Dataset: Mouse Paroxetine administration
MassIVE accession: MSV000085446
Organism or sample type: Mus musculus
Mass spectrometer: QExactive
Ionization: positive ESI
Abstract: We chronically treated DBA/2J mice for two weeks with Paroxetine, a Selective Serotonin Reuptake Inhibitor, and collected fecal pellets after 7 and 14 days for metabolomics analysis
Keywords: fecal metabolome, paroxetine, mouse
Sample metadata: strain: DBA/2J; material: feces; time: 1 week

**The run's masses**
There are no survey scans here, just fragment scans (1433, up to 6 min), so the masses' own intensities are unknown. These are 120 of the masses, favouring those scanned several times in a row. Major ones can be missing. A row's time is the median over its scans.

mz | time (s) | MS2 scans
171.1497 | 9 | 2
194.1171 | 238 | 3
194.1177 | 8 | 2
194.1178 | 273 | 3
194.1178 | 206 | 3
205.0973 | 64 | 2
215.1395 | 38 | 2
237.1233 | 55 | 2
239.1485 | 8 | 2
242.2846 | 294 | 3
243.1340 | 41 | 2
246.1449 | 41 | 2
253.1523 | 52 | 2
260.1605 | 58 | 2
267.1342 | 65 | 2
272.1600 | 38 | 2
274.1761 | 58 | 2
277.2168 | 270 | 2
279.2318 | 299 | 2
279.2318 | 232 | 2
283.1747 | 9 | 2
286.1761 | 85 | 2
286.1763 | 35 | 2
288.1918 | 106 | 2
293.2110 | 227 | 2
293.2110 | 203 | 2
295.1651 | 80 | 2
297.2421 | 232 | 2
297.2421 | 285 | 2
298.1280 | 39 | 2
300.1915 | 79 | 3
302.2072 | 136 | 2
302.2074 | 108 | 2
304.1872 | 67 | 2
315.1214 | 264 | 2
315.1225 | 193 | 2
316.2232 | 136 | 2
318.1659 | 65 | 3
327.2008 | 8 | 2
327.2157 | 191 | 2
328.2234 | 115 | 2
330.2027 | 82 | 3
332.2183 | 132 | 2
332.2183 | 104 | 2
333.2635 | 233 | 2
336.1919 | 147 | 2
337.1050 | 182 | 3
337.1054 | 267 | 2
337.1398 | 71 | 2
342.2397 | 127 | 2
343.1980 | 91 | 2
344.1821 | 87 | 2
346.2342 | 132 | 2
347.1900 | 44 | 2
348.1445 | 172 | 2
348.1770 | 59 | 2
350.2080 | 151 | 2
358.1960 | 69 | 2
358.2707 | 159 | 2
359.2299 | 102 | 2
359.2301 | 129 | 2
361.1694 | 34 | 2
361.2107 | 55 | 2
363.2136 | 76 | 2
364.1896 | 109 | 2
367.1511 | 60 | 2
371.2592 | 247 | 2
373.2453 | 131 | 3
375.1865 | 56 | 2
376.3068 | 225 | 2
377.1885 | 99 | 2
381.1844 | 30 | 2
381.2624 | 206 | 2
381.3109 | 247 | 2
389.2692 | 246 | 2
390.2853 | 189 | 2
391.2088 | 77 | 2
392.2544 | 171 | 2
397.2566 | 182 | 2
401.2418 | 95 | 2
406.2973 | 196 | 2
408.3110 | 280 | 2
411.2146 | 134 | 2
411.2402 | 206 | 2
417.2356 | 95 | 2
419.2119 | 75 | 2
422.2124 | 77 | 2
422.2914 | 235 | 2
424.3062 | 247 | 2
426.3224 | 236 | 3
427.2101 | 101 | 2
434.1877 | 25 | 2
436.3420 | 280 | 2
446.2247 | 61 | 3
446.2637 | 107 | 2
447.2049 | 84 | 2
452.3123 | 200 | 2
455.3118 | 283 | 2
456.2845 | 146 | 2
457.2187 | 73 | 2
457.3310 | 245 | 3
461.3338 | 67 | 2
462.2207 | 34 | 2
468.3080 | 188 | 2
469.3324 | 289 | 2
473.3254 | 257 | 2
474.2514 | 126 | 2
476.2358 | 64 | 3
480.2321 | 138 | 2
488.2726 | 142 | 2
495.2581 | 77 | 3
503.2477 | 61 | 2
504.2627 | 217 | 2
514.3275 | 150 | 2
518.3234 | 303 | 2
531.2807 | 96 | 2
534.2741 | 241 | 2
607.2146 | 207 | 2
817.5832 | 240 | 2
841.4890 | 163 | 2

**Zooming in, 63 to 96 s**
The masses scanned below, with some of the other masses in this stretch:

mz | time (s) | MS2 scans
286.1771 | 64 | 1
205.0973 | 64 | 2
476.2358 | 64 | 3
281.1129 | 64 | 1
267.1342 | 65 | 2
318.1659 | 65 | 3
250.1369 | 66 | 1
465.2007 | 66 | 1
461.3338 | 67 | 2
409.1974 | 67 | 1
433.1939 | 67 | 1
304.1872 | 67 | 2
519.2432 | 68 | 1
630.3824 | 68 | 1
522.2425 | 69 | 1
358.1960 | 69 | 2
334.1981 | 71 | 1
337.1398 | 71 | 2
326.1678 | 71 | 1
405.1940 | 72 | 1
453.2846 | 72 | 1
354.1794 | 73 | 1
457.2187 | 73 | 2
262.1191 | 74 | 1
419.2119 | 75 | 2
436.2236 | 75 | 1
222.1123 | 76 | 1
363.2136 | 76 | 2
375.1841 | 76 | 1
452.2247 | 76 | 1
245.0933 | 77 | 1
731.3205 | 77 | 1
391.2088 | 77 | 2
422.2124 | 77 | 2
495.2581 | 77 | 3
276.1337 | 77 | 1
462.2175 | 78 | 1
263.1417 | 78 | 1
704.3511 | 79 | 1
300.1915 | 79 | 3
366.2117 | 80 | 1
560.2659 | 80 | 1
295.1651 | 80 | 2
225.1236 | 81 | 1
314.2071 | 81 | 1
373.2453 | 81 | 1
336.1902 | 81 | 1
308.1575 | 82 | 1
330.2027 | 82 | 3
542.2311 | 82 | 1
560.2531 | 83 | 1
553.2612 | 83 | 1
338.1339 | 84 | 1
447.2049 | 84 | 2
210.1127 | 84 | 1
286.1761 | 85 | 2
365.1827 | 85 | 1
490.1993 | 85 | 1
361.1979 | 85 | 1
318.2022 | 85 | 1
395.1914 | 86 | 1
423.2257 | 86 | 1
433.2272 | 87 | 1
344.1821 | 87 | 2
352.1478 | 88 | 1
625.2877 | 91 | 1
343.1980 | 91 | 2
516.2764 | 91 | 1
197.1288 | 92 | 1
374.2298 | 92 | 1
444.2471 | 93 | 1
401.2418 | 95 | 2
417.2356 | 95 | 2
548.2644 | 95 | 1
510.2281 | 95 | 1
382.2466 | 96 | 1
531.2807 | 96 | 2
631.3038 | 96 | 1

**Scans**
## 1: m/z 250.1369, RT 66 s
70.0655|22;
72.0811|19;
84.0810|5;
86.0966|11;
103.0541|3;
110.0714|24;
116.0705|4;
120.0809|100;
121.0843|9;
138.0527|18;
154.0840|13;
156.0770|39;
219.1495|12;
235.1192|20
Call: Small ions: 110.0714 C5H8N3+, 86.0966 C5H12N+, 72.0811 C4H10N+, 70.0655 C4H8N+. Commonly read as 110.0714 (histidine immonium), 70.0655 (proline immonium), though other structures fit. Formula: undetermined. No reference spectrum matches.

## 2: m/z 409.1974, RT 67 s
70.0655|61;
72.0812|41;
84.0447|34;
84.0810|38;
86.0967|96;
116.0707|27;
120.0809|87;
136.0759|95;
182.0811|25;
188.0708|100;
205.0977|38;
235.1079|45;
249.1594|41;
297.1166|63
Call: Small ions: 136.0759 C8H10NO+, 116.0707 C5H10NO2+, 86.0967 C5H12N+, 84.0810 C5H10N+, 84.0447 C4H6NO+, 72.0812 C4H10N+, 70.0655 C4H8N+. Commonly read as 136.0759 (tyrosine immonium), 86.0967 (leucine or isoleucine immonium), 84.0810 (lysine or pipecolate immonium), though other structures fit. Formula candidates: C20H29N2O7+, score 0.22. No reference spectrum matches.

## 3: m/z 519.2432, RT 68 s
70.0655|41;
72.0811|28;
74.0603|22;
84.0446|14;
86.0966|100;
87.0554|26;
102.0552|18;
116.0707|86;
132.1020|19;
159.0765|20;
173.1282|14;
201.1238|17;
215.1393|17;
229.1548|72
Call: Small ions: 159.0765 C6H11N2O3+, 116.0707 C5H10NO2+, 102.0552 C4H8NO2+, 87.0554 C3H7N2O+, 86.0966 C5H12N+, 84.0446 C4H6NO+, 74.0603 C3H8NO+, 72.0811 C4H10N+, 70.0655 C4H8N+. Commonly read as 86.0966 (leucine or isoleucine immonium), 70.0655 (proline immonium), though other structures fit. Formula: undetermined. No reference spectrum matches.

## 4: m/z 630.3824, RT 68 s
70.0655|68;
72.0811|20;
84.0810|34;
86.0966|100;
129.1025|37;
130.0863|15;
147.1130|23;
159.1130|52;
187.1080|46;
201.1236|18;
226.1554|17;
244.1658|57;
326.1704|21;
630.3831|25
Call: C28H52N7O9+; most likely C28H51N7O9 as [M+H]+. No structure assigned.
Assigned peaks:
70.0655 = C4H8N+
72.0811 = C4H10N+
84.0810 = C5H10N+
86.0966 = C5H12N+
129.1025 = C6H13N2O+
130.0863 = C6H12NO2+
147.1130 = C6H15N2O2+
159.1130 = C7H15N2O2+
187.1080 = C8H15N2O3+
201.1236 = C9H17N2O3+
226.1554 = C11H20N3O2+
244.1658 = C11H22N3O3+
630.3831 = C28H52N7O9+ precursor

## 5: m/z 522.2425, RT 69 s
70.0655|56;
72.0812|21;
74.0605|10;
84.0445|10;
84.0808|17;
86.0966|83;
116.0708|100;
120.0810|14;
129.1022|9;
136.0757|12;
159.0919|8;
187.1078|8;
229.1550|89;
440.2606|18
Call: Small ions: 159.0919 C10H11N2+, 116.0708 C5H10NO2+, 86.0966 C5H12N+, 84.0808 C5H10N+, 84.0445 C4H6NO+, 74.0605 C3H8NO+, 72.0812 C4H10N+, 70.0655 C4H8N+. Commonly read as 84.0808 (lysine or pipecolate immonium), 70.0655 (proline immonium), though other structures fit. Formula candidates: C29H36N3O4S+, score 0.09. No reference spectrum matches.

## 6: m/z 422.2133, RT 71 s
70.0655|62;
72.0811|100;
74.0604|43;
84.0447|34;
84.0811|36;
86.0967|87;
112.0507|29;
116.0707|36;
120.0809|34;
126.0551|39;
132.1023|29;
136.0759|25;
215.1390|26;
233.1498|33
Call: Composition C17H32N3O9+; not identified further. Another ion of the same compound would help confirm this.
Assigned peaks:
70.0655 = C4H8N+
72.0811 = C4H10N+
74.0604 = C3H8NO+
84.0447 = C4H6NO+
84.0811 = C5H10N+
86.0967 = C5H12N+
112.0507 = C4H6N3O+
116.0707 = C5H10NO2+
126.0551 = C6H8NO2+
132.1023 = C6H14NO2+
136.0759 = C8H10NO+
215.1390 = C10H19N2O3+
233.1498 = C10H21N2O4+

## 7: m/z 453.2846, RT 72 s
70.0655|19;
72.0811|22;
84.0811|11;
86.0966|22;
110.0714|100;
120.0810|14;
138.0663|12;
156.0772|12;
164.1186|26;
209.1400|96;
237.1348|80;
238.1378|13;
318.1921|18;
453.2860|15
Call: C21H37N6O5+; most likely C21H36N6O5 as [M+H]+. No structure assigned.
Structure candidates for C21H36N6O5 [M+H]+, most likely first:
CC(C)C(NC(=O)C(NC(=O)C(NC(=O)C(N)Cc1cnc[nH]1)C(C)C)C(C)C)C(=O)O (in silico): 0.16
something else: 0.84
Assigned peaks:
70.0655 = C4H8N+
72.0811 = C4H10N+
84.0811 = C5H10N+
86.0966 = C5H12N+
110.0714 = C5H8N3+
138.0663 = C6H8N3O+
156.0772 = C6H10N3O2+
164.1186 = C9H14N3+
209.1400 = C10H17N4O+
237.1348 = C11H17N4O2+
318.1921 = C16H24N5O2+
453.2860 = C21H37N6O5+ precursor

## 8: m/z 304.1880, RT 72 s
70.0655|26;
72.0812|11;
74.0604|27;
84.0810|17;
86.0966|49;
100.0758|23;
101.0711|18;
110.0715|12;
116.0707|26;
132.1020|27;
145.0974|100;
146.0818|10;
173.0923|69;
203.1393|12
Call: C13H26N3O5+; most likely C13H25N3O5 as [M+H]+. No structure assigned. Likely class: Polypeptides.
Structure candidates for C13H25N3O5 [M+H]+, most likely first:
Thr-Ala-Ile, CCC(C)C(NC(=O)C(C)NC(=O)C(N)C(C)O)C(=O)O: 0.26
Thr-Ala-Leu, CC(C)CC(NC(=O)C(C)NC(=O)C(N)C(C)O)C(=O)O: 0.09
something else: 0.65
Assigned peaks:
70.0655 = C4H8N+
72.0812 = C4H10N+
74.0604 = C3H8NO+
84.0810 = C5H10N+
86.0966 = C5H12N+
100.0758 = C5H10NO+
101.0711 = C4H9N2O+
110.0715 = C5H8N3+
116.0707 = C5H10NO2+
132.1020 = C6H14NO2+
145.0974 = C6H13N2O2+
146.0818 = C6H12NO3+
173.0923 = C7H13N2O3+
203.1393 = C9H19N2O3+

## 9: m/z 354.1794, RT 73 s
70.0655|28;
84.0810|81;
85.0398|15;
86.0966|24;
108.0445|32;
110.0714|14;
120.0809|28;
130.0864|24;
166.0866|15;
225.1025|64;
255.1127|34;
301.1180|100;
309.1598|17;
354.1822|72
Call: Small ions: 130.0864 C6H12NO2+, 110.0714 C5H8N3+, 108.0445 C6H6NO+, 86.0966 C5H12N+, 85.0398 C3H5N2O+, 84.0810 C5H10N+, 70.0655 C4H8N+. Commonly read as 86.0966 (leucine or isoleucine immonium), 84.0810 (lysine or pipecolate immonium), 70.0655 (proline immonium), though other structures fit. Formula: undetermined. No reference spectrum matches.

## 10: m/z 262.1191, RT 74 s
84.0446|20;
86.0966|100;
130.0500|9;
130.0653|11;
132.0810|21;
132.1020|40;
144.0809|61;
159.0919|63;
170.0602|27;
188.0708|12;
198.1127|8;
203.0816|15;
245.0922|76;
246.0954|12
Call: Likely Trp-gly, NC(Cc1c[nH]c2ccccc12)C(=O)NCC(=O)O or a close isomer (C13H15N3O3, [M+H]+). Likely class: Carboxylic acids and derivatives.
Assigned peaks:
84.0446 = C4H6NO+
86.0966 = C5H12N+
130.0500 = C5H8NO3+
130.0653 = C9H8N+
132.0810 = C9H10N+
144.0809 = C10H10N+
159.0919 = C10H11N2+
170.0602 = C11H8NO+ (loss of C2H8N2O2)
188.0708 = C11H10NO2+ (loss of C2H6N2O)
203.0816 = C11H11N2O2+ (loss of C2H5NO)
245.0922 = C13H13N2O3+ (loss of NH3)

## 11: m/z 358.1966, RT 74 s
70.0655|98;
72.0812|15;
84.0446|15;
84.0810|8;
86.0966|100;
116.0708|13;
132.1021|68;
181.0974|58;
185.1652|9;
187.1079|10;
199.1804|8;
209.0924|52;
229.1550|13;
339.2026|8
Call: C16H28N3O6+; most likely C16H27N3O6 as [M+H]+. No structure assigned.
Structure candidates for C16H27N3O6 [M+H]+, most likely first:
Glu-Pro-Ile, CCC(C)C(NC(=O)C1CCCN1C(=O)C(N)CCC(=O)O)C(=O)O: 0.15
Glu-Pro-Leu, CC(C)CC(NC(=O)C1CCCN1C(=O)C(N)CCC(=O)O)C(=O)O: 0.08
Glu-Ile-Pro, CCC(C)C(NC(=O)C(N)CCC(=O)O)C(=O)N1CCCC1C(=O)O: 0.06
something else: 0.71
Assigned peaks:
70.0655 = C4H8N+
72.0812 = C4H10N+
84.0446 = C4H6NO+
84.0810 = C5H10N+
86.0966 = C5H12N+
116.0708 = C5H10NO2+
132.1021 = C6H14NO2+
181.0974 = C9H13N2O2+
185.1652 = C10H21N2O+
187.1079 = C8H15N2O3+
199.1804 = C11H23N2O+
209.0924 = C10H13N2O3+
229.1550 = C11H21N2O3+

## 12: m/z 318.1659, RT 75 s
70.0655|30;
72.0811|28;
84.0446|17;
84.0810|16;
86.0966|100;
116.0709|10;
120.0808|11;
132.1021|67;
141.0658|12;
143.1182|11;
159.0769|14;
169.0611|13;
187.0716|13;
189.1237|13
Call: C13H24N3O6+; most likely C13H23N3O6 as [M+H]+. No structure assigned. Likely class: Carboxylic acids and derivatives.
Structure candidates for C13H23N3O6 [M+H]+, most likely first:
Glu-Gly-Leu, CC(C)CC(NC(=O)CNC(=O)C(N)CCC(=O)O)C(=O)O: 0.16
Glu-Gly-Ile, CCC(C)C(NC(=O)CNC(=O)C(N)CCC(=O)O)C(=O)O: 0.08
something else: 0.76
Assigned peaks:
70.0655 = C4H8N+
72.0811 = C4H10N+
84.0446 = C4H6NO+
84.0810 = C5H10N+
86.0966 = C5H12N+
116.0709 = C5H10NO2+
132.1021 = C6H14NO2+
141.0658 = C6H9N2O2+
143.1182 = C7H15N2O+
159.0769 = C6H11N2O3+
169.0611 = C7H9N2O3+
187.0716 = C7H11N2O4+
189.1237 = C8H17N2O3+

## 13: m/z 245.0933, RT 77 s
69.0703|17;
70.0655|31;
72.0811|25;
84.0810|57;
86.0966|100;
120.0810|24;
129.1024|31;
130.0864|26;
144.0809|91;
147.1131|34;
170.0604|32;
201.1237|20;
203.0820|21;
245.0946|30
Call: Elutes with scan 10, and the two masses fit one molecule, C13H15N3O3, as [M+H]+ there and [M+H-NH3]+ here. From this scan alone: Mass differences fit C2H2O to 203.0820, C2H5NO2 to 170.0604. Small ions: 144.0809 C10H10N+, 70.0655 C4H8N+, 69.0703 C5H9+. Commonly read as 70.0655 (proline immonium), though other structures fit. Formula candidates: C13H13N2O3+, score 0.14. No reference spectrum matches.

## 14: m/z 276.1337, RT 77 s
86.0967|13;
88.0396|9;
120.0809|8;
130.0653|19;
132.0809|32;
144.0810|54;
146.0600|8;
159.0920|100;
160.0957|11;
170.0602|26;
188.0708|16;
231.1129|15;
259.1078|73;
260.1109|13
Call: Tentatively tryptophylalanine, CC(NC(=O)C(N)Cc1c[nH]c2ccccc12)C(=O)O or a related isomer (C14H17N3O3, [M+H]+). Likely class: Carboxylic acids and derivatives.
Assigned peaks:
86.0967 = C5H12N+
88.0396 = C3H6NO2+
130.0653 = C9H8N+
132.0809 = C9H10N+
144.0810 = C10H10N+
146.0600 = C9H8NO+
159.0920 = C10H11N2+
170.0602 = C11H8NO+
188.0708 = C11H10NO2+ (loss of C3H8N2O)
231.1129 = C13H15N2O2+ (loss of CH3NO)
259.1078 = C14H15N2O3+ (loss of NH3)

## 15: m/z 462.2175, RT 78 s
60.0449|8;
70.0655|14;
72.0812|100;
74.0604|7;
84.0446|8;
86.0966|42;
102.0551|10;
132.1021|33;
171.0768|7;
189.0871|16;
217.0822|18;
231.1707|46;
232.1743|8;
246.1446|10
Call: Small ions: 171.0768 C7H11N2O3+, 132.1021 C6H14NO2+, 102.0551 C4H8NO2+, 86.0966 C5H12N+, 84.0446 C4H6NO+, 74.0604 C3H8NO+, 72.0812 C4H10N+, 70.0655 C4H8N+, 60.0449 C2H6NO+. Commonly read as 86.0966 (leucine or isoleucine immonium), though other structures fit. Formula: undetermined. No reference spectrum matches.

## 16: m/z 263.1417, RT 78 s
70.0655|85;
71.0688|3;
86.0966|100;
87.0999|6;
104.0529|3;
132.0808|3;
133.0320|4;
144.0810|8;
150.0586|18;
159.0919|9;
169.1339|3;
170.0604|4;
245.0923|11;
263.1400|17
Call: C11H23N2O3S+; most likely C11H22N2O3S as [M+H]+. No structure assigned. Likely class: Carboxylic acids and derivatives.
Structure candidates for C11H22N2O3S [M+H]+, most likely first:
Leu-met, CSCCC(NC(=O)C(N)CC(C)C)C(=O)O: 0.17
H-Ile-Met-OH, CCC(C)C(N)C(=O)NC(CCSC)C(=O)O: 0.07
something else: 0.76
Assigned peaks:
70.0655 = C4H8N+
86.0966 = C5H12N+
144.0810 = C10H10N+
150.0586 = C5H12NO2S+
159.0919 = C10H11N2+
263.1400 = C11H23N2O3S+ precursor

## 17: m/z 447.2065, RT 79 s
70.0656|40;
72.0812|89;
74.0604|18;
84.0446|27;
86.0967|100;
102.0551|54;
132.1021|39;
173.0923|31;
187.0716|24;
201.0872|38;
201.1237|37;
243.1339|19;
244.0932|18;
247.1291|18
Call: C18H31N4O9+; most likely C18H30N4O9 as [M+H]+. No structure assigned. Likely class: Polypeptides.
Assigned peaks:
70.0656 = C4H8N+
72.0812 = C4H10N+
74.0604 = C3H8NO+
84.0446 = C4H6NO+
86.0967 = C5H12N+
102.0551 = C4H8NO2+
132.1021 = C6H14NO2+
173.0923 = C7H13N2O3+
187.0716 = C7H11N2O4+
201.0872 = C8H13N2O4+
201.1237 = C9H17N2O3+
243.1339 = C11H19N2O4+
244.0932 = C9H14N3O5+
247.1291 = C10H19N2O5+

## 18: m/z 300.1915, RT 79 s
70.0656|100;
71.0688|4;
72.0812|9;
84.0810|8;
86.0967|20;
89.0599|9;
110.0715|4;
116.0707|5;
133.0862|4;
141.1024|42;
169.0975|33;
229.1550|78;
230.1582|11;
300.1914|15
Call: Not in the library, but it fragments like diprotin A (CCC(C)C(N)C(=O)N1CCCC1C(=O)NC(C(=O)O)C(C)CC) offset by -42.0470 = -C3H6. Ion C14H26N3O4+, neutral C14H25N3O4. Treat the relationship as a lead only.
Assigned peaks:
70.0656 = C4H8N+
72.0812 = C4H10N+
84.0810 = C5H10N+
86.0967 = C5H12N+
116.0707 = C5H10NO2+
141.1024 = C7H13N2O+
169.0975 = C8H13N2O2+
229.1550 = C11H21N2O3+ (loss of C3H5NO)
300.1914 = C14H26N3O4+ precursor

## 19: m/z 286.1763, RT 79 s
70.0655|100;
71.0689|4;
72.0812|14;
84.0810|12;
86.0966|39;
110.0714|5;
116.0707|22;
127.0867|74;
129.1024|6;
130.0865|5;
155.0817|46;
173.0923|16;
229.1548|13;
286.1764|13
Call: C13H24N3O4+; most likely C13H23N3O4 as [M+H]+. No structure assigned.
Structure candidates for C13H23N3O4 [M+H]+, most likely first:
Gly-Pro-Ile, CCC(C)C(NC(=O)C1CCCN1C(=O)CN)C(=O)O: 0.16
Gly-Pro-Leu, CC(C)CC(NC(=O)C1CCCN1C(=O)CN)C(=O)O: 0.10
something else: 0.74
Assigned peaks:
70.0655 = C4H8N+
72.0812 = C4H10N+
84.0810 = C5H10N+
86.0966 = C5H12N+
110.0714 = C5H8N3+
116.0707 = C5H10NO2+
127.0867 = C6H11N2O+
129.1024 = C6H13N2O+
130.0865 = C6H12NO2+
155.0817 = C7H11N2O2+
173.0923 = C7H13N2O3+
229.1548 = C11H21N2O3+ (loss of C2H3NO)
286.1764 = C13H24N3O4+ precursor

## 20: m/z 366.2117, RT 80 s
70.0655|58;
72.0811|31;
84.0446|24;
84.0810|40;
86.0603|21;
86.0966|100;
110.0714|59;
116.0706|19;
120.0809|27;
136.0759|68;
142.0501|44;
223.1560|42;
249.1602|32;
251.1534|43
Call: C17H28N5O4+; most likely C17H27N5O4 as [M+H]+. No structure assigned. A better scan would help confirm this.
Assigned peaks:
70.0655 = C4H8N+
72.0811 = C4H10N+
84.0446 = C4H6NO+
84.0810 = C5H10N+
86.0603 = C4H8NO+
86.0966 = C5H12N+
110.0714 = C5H8N3+
116.0706 = C5H10NO2+
136.0759 = C8H10NO+
142.0501 = C6H8NO3+
223.1560 = C11H19N4O+
249.1602 = C14H21N2O2+

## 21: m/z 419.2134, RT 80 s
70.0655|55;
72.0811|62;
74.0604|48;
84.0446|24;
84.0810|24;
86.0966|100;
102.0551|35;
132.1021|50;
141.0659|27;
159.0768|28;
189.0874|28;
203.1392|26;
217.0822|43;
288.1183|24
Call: C17H31N4O8+; most likely C17H30N4O8 as [M+H]+. No structure assigned.
Assigned peaks:
70.0655 = C4H8N+
72.0811 = C4H10N+
74.0604 = C3H8NO+
84.0446 = C4H6NO+
84.0810 = C5H10N+
86.0966 = C5H12N+
102.0551 = C4H8NO2+
132.1021 = C6H14NO2+
141.0659 = C6H9N2O2+
159.0768 = C6H11N2O3+
189.0874 = C7H13N2O4+
203.1392 = C9H19N2O3+
217.0822 = C8H13N2O5+
288.1183 = C11H18N3O6+

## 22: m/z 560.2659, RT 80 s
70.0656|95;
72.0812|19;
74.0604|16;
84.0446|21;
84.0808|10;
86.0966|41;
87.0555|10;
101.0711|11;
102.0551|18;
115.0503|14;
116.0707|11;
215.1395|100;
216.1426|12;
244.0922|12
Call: Small ions: 116.0707 C5H10NO2+, 115.0503 C4H7N2O2+, 102.0551 C4H8NO2+, 101.0711 C4H9N2O+, 87.0555 C3H7N2O+, 86.0966 C5H12N+, 84.0808 C5H10N+, 84.0446 C4H6NO+, 74.0604 C3H8NO+, 72.0812 C4H10N+, 70.0656 C4H8N+. Commonly read as 86.0966 (leucine or isoleucine immonium), 84.0446 (glutamate or glutamine fragment), 70.0656 (proline immonium), though other structures fit. Formula: undetermined. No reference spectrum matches.

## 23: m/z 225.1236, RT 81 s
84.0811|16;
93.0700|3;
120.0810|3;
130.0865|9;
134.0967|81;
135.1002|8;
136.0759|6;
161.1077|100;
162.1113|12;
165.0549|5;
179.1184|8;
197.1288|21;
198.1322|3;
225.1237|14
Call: C11H17N2O3+; most likely C11H16N2O3 as [M+H]+. No structure assigned. Likely class: Carboxylic acids and derivatives.
Structure candidates for C11H16N2O3 [M+H]+, most likely first:
2-amino-6-(2-formylpyrrol-1-yl)hexanoic acid, NC(CCCCn1cccc1C=O)C(=O)O: 0.20
O=CNC(CCCCn1cccc1)C(=O)O (in silico): 0.05
something else: 0.75
Assigned peaks:
84.0811 = C5H10N+
130.0865 = C6H12NO2+ (loss of C5H5NO)
134.0967 = C9H12N+ (loss of C2H5NO3)
136.0759 = C8H10NO+ (loss of C3H7NO2)
161.1077 = C10H13N2+ (loss of CH2O2 + H2O)
165.0549 = C9H9O3+ (loss of C2H8N2)
179.1184 = C10H15N2O+ (loss of CH2O2)
197.1288 = C10H17N2O2+ (loss of CO)
225.1237 = C11H17N2O3+ precursor

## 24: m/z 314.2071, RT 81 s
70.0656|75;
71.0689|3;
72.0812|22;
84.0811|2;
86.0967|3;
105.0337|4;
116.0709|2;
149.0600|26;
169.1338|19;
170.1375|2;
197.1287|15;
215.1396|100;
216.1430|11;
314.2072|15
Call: Tentatively Val-Pro-Val, CC(C)C(N)C(=O)N1CCCC1C(=O)NC(C(=O)O)C(C)C or a related isomer (C15H27N3O4, [M+H]+).
Assigned peaks:
70.0656 = C4H8N+
72.0812 = C4H10N+
105.0337 = C7H5O+
149.0600 = C9H9O2+
169.1338 = C9H17N2O+
197.1287 = C10H17N2O2+
215.1396 = C10H19N2O3+ (loss of C5H9NO)
314.2072 = C15H28N3O4+ precursor

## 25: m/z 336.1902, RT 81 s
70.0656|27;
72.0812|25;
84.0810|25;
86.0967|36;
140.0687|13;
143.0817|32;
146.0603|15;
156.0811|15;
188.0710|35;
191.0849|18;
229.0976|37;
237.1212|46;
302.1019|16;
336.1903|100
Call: Comes out with scan 24, and together they fit one molecule, C15H27N3O4, as [M+H]+ there and [M+Na]+ here. Going by this scan only: Best ion formula, uncertain: C17H26N3O4+. A better scan would help confirm this.
Structure candidates for C17H25N3O4 [M+H]+, most likely first:
Gly-Leu-Phe, CC(C)CC(NC(=O)CN)C(=O)NC(Cc1ccccc1)C(=O)O: 0.07
Leu-Gly-Phe, CC(C)CC(N)C(=O)NCC(=O)NC(Cc1ccccc1)C(=O)O: 0.03
something else: 0.90
Assigned peaks:
70.0656 = C4H8N+
72.0812 = C4H10N+
84.0810 = C5H10N+
86.0967 = C5H12N+
143.0817 = C6H11N2O2+
146.0603 = C9H8NO+
156.0811 = C11H10N+
188.0710 = C11H10NO2+
191.0849 = C15H11+
336.1903 = C17H26N3O4+ precursor

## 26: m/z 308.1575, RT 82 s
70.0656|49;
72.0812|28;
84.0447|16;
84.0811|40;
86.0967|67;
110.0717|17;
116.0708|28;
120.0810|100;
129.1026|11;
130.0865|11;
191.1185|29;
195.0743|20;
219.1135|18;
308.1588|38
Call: Comes out with scan 19, and the two masses fit one molecule, C13H23N3O4, as [M+H]+ there and [M+Na]+ here. So this ion is probably C13H23N3NaO4+.
Assigned peaks:
70.0656 = C4H8N+
72.0812 = C4H10N+
84.0447 = C4H6NO+
84.0811 = C5H10N+
86.0967 = C5H12N+
110.0717 = C5H8N3+
116.0708 = C5H10NO2+
129.1026 = C6H13N2O+
130.0865 = C6H12NO2+
191.1185 = C11H15N2O+
195.0743 = C7H12N2NaO3+
219.1135 = C12H15N2O2+
308.1588 = C13H23N3NaO4+ precursor

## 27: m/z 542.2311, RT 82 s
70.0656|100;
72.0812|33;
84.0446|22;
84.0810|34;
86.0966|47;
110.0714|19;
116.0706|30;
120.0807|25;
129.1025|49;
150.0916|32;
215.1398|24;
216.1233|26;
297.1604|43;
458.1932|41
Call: Small ions: 150.0916 C9H12NO+, 129.1025 C6H13N2O+, 116.0706 C5H10NO2+, 110.0714 C5H8N3+, 86.0966 C5H12N+, 84.0810 C5H10N+, 84.0446 C4H6NO+, 72.0812 C4H10N+, 70.0656 C4H8N+. Commonly read as 110.0714 (histidine immonium), 86.0966 (leucine or isoleucine immonium), 84.0810 (lysine or pipecolate immonium), though other structures fit. Formula: undetermined. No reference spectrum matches.

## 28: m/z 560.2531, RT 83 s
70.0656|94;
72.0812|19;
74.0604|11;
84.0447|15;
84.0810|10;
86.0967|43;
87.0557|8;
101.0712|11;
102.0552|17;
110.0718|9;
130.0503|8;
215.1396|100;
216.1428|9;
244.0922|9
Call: Best ion formula, uncertain: C23H38N5O11+. A better scan would help confirm this.
Assigned peaks:
70.0656 = C4H8N+
72.0812 = C4H10N+
74.0604 = C3H8NO+
84.0447 = C4H6NO+
84.0810 = C5H10N+
86.0967 = C5H12N+
87.0557 = C3H7N2O+
101.0712 = C4H9N2O+
102.0552 = C4H8NO2+
110.0718 = C5H8N3+
130.0503 = C5H8NO3+
215.1396 = C10H19N2O3+
244.0922 = C9H14N3O5+

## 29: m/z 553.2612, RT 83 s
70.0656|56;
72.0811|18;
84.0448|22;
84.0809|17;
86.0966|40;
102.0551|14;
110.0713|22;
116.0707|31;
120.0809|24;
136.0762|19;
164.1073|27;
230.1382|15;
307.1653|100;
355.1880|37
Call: Small ions: 164.1073 C10H14NO+, 136.0762 C8H10NO+, 116.0707 C5H10NO2+, 110.0713 C5H8N3+, 102.0551 C4H8NO2+, 86.0966 C5H12N+, 84.0809 C5H10N+, 84.0448 C4H6NO+, 72.0811 C4H10N+, 70.0656 C4H8N+. Commonly read as 136.0762 (tyrosine immonium), 110.0713 (histidine immonium), 86.0966 (leucine or isoleucine immonium), though other structures fit. Formula: undetermined. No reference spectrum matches.

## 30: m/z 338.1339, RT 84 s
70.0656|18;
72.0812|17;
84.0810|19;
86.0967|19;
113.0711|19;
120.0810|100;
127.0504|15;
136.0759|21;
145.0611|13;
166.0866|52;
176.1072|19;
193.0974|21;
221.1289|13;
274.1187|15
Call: Tentatively Asp-Gly-Phe, NC(CC(=O)O)C(=O)NCC(=O)NC(Cc1ccccc1)C(=O)O or a related isomer (C15H19N3O6, [M+H]+).
Structure candidates for C15H19N3O6 [M+H]+, most likely first:
Asp-Gly-Phe, NC(CC(=O)O)C(=O)NCC(=O)NC(Cc1ccccc1)C(=O)O: 0.11
something else: 0.89
Assigned peaks:
70.0656 = C4H8N+
72.0812 = C4H10N+
84.0810 = C5H10N+
86.0967 = C5H12N+
113.0711 = C5H9N2O+
127.0504 = C5H7N2O2+
136.0759 = C8H10NO+
145.0611 = C5H9N2O3+
166.0866 = C9H12NO2+
176.1072 = C11H14NO+
193.0974 = C10H13N2O2+
221.1289 = C12H17N2O2+
274.1187 = C14H16N3O3+ (loss of CH2O2 + H2O)

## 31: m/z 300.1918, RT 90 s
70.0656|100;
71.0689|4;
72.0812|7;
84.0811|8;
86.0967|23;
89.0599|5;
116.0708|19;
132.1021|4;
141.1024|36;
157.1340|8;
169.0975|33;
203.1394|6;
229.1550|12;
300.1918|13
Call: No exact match. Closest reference: diprotin A, CCC(C)C(N)C(=O)N1CCCC1C(=O)NC(C(=O)O)C(C)CC ([M+H]+ 342.2387), shifted by -42.0470 (-C3H6). Ion C14H26N3O4+, neutral C14H25N3O4. The link is tentative.
Assigned peaks:
70.0656 = C4H8N+
72.0812 = C4H10N+
84.0811 = C5H10N+
86.0967 = C5H12N+
116.0708 = C5H10NO2+
132.1021 = C6H14NO2+
141.1024 = C7H13N2O+
169.0975 = C8H13N2O2+
229.1550 = C11H21N2O3+ (loss of C3H5NO)
300.1918 = C14H26N3O4+ precursor

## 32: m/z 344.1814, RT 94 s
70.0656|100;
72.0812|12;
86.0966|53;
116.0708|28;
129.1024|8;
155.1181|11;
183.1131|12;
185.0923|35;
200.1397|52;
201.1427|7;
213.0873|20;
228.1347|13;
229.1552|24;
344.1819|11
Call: Tentatively Asp-Pro-Ile, CCC(C)C(NC(=O)C1CCCN1C(=O)C(N)CC(=O)O)C(=O)O or a related isomer (C15H25N3O6, [M+H]+).
Structure candidates for C15H25N3O6 [M+H]+, most likely first:
Asp-Pro-Ile, CCC(C)C(NC(=O)C1CCCN1C(=O)C(N)CC(=O)O)C(=O)O: 0.23
Asp-Pro-Leu, CC(C)CC(NC(=O)C1CCCN1C(=O)C(N)CC(=O)O)C(=O)O: 0.16
something else: 0.61
Assigned peaks:
70.0656 = C4H8N+
72.0812 = C4H10N+
86.0966 = C5H12N+
116.0708 = C5H10NO2+
129.1024 = C6H13N2O+
155.1181 = C8H15N2O+
183.1131 = C9H15N2O2+
185.0923 = C8H13N2O3+
200.1397 = C9H18N3O2+
213.0873 = C9H13N2O4+
228.1347 = C10H18N3O3+
229.1552 = C11H21N2O3+
344.1819 = C15H26N3O6+ precursor

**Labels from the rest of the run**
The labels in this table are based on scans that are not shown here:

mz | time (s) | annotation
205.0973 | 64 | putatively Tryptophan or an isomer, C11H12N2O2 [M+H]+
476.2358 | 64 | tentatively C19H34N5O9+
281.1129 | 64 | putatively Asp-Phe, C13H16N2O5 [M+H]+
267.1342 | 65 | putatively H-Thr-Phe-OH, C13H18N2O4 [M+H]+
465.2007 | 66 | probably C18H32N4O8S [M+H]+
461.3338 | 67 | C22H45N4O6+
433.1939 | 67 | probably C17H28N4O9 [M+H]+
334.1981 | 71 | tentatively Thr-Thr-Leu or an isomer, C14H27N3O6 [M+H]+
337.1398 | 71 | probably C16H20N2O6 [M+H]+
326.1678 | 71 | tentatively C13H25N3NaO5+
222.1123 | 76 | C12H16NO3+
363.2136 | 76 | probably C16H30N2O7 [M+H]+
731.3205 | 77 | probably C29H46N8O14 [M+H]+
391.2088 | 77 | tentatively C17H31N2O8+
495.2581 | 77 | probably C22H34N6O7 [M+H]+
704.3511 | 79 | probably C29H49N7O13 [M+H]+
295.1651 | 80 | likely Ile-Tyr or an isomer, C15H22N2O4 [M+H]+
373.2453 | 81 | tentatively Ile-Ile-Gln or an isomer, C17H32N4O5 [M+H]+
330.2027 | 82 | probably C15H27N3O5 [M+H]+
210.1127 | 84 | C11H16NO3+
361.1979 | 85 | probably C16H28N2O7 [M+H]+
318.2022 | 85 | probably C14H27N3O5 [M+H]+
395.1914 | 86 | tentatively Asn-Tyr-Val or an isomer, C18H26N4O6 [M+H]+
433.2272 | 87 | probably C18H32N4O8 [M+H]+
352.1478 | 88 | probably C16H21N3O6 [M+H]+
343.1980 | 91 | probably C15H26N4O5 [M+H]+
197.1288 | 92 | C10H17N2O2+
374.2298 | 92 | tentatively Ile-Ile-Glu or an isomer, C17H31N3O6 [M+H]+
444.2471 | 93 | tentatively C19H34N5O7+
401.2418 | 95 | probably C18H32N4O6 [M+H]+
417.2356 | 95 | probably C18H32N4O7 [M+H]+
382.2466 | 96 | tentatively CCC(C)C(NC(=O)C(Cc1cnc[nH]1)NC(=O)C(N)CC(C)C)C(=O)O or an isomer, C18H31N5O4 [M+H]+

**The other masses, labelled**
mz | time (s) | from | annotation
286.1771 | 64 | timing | probably [M+H-H2O]+ of the molecule that gives 304.1872 (C13H25N3O5)
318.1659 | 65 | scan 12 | probably C13H23N3O6 [M+H]+
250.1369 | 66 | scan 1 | unknown
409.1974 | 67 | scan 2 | unknown
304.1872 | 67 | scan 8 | probably C13H25N3O5 [M+H]+
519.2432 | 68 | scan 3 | unknown
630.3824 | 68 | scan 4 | probably C28H51N7O9 [M+H]+
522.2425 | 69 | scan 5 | unknown
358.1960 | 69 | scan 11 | probably C16H27N3O6 [M+H]+
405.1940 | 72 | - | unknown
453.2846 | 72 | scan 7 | probably C21H36N6O5 [M+H]+
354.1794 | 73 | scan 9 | unknown
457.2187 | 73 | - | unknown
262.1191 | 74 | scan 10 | likely Trp-gly or an isomer, C13H15N3O3 [M+H]+
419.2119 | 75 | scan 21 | probably C17H30N4O8 [M+H]+
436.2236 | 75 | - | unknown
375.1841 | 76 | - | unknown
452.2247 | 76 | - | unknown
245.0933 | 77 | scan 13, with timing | probably [M+H-NH3]+ of the molecule that gives 262.1191 (likely Trp-gly or an isomer)
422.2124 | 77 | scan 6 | probably C17H32N3O9+
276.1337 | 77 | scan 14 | tentatively tryptophylalanine or an isomer, C14H17N3O3 [M+H]+
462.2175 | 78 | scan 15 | unknown
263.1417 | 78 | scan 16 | probably C11H22N2O3S [M+H]+
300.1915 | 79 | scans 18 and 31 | probably C14H25N3O4 [M+H]+
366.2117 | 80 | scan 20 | probably C17H27N5O4 [M+H]+
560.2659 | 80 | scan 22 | unknown
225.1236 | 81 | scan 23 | probably C11H16N2O3 [M+H]+
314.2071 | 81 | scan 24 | tentatively Val-Pro-Val or an isomer, C15H27N3O4 [M+H]+
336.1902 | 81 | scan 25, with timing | tentatively C17H26N3O4+, though it may just be [M+Na]+ of the molecule that gives 314.2071 (tentatively Val-Pro-Val or an isomer)
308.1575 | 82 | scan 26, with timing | probably [M+Na]+ of the molecule that gives 286.1761 (C13H23N3O4)
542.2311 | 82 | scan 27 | unknown
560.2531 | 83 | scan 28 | tentatively C23H38N5O11+
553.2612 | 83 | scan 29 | unknown
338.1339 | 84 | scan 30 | tentatively Asp-Gly-Phe or an isomer, C15H19N3O6 [M+H]+
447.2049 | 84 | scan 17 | probably C18H30N4O9 [M+H]+
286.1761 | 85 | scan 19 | probably C13H23N3O4 [M+H]+
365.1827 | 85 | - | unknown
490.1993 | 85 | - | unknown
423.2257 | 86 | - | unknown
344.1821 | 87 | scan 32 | tentatively Asp-Pro-Ile or an isomer, C15H25N3O6 [M+H]+
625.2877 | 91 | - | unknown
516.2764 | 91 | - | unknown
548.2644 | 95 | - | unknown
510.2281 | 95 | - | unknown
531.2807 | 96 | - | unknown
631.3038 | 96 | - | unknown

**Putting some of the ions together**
- At 67 s, 2 masses probably come from one molecule, C13H25N3O5: 304.1872 [M+H]+ and 286.1771 [M+H-H2O]+.
- At 74 s, 2 masses probably come from one molecule, likely Trp-gly or an isomer (C13H15N3O3): 262.1191 [M+H]+ and 245.0933 [M+H-NH3]+.
- At 85 s, 2 masses probably come from one molecule, C13H23N3O4: 286.1761 [M+H]+ and 308.1575 [M+Na]+.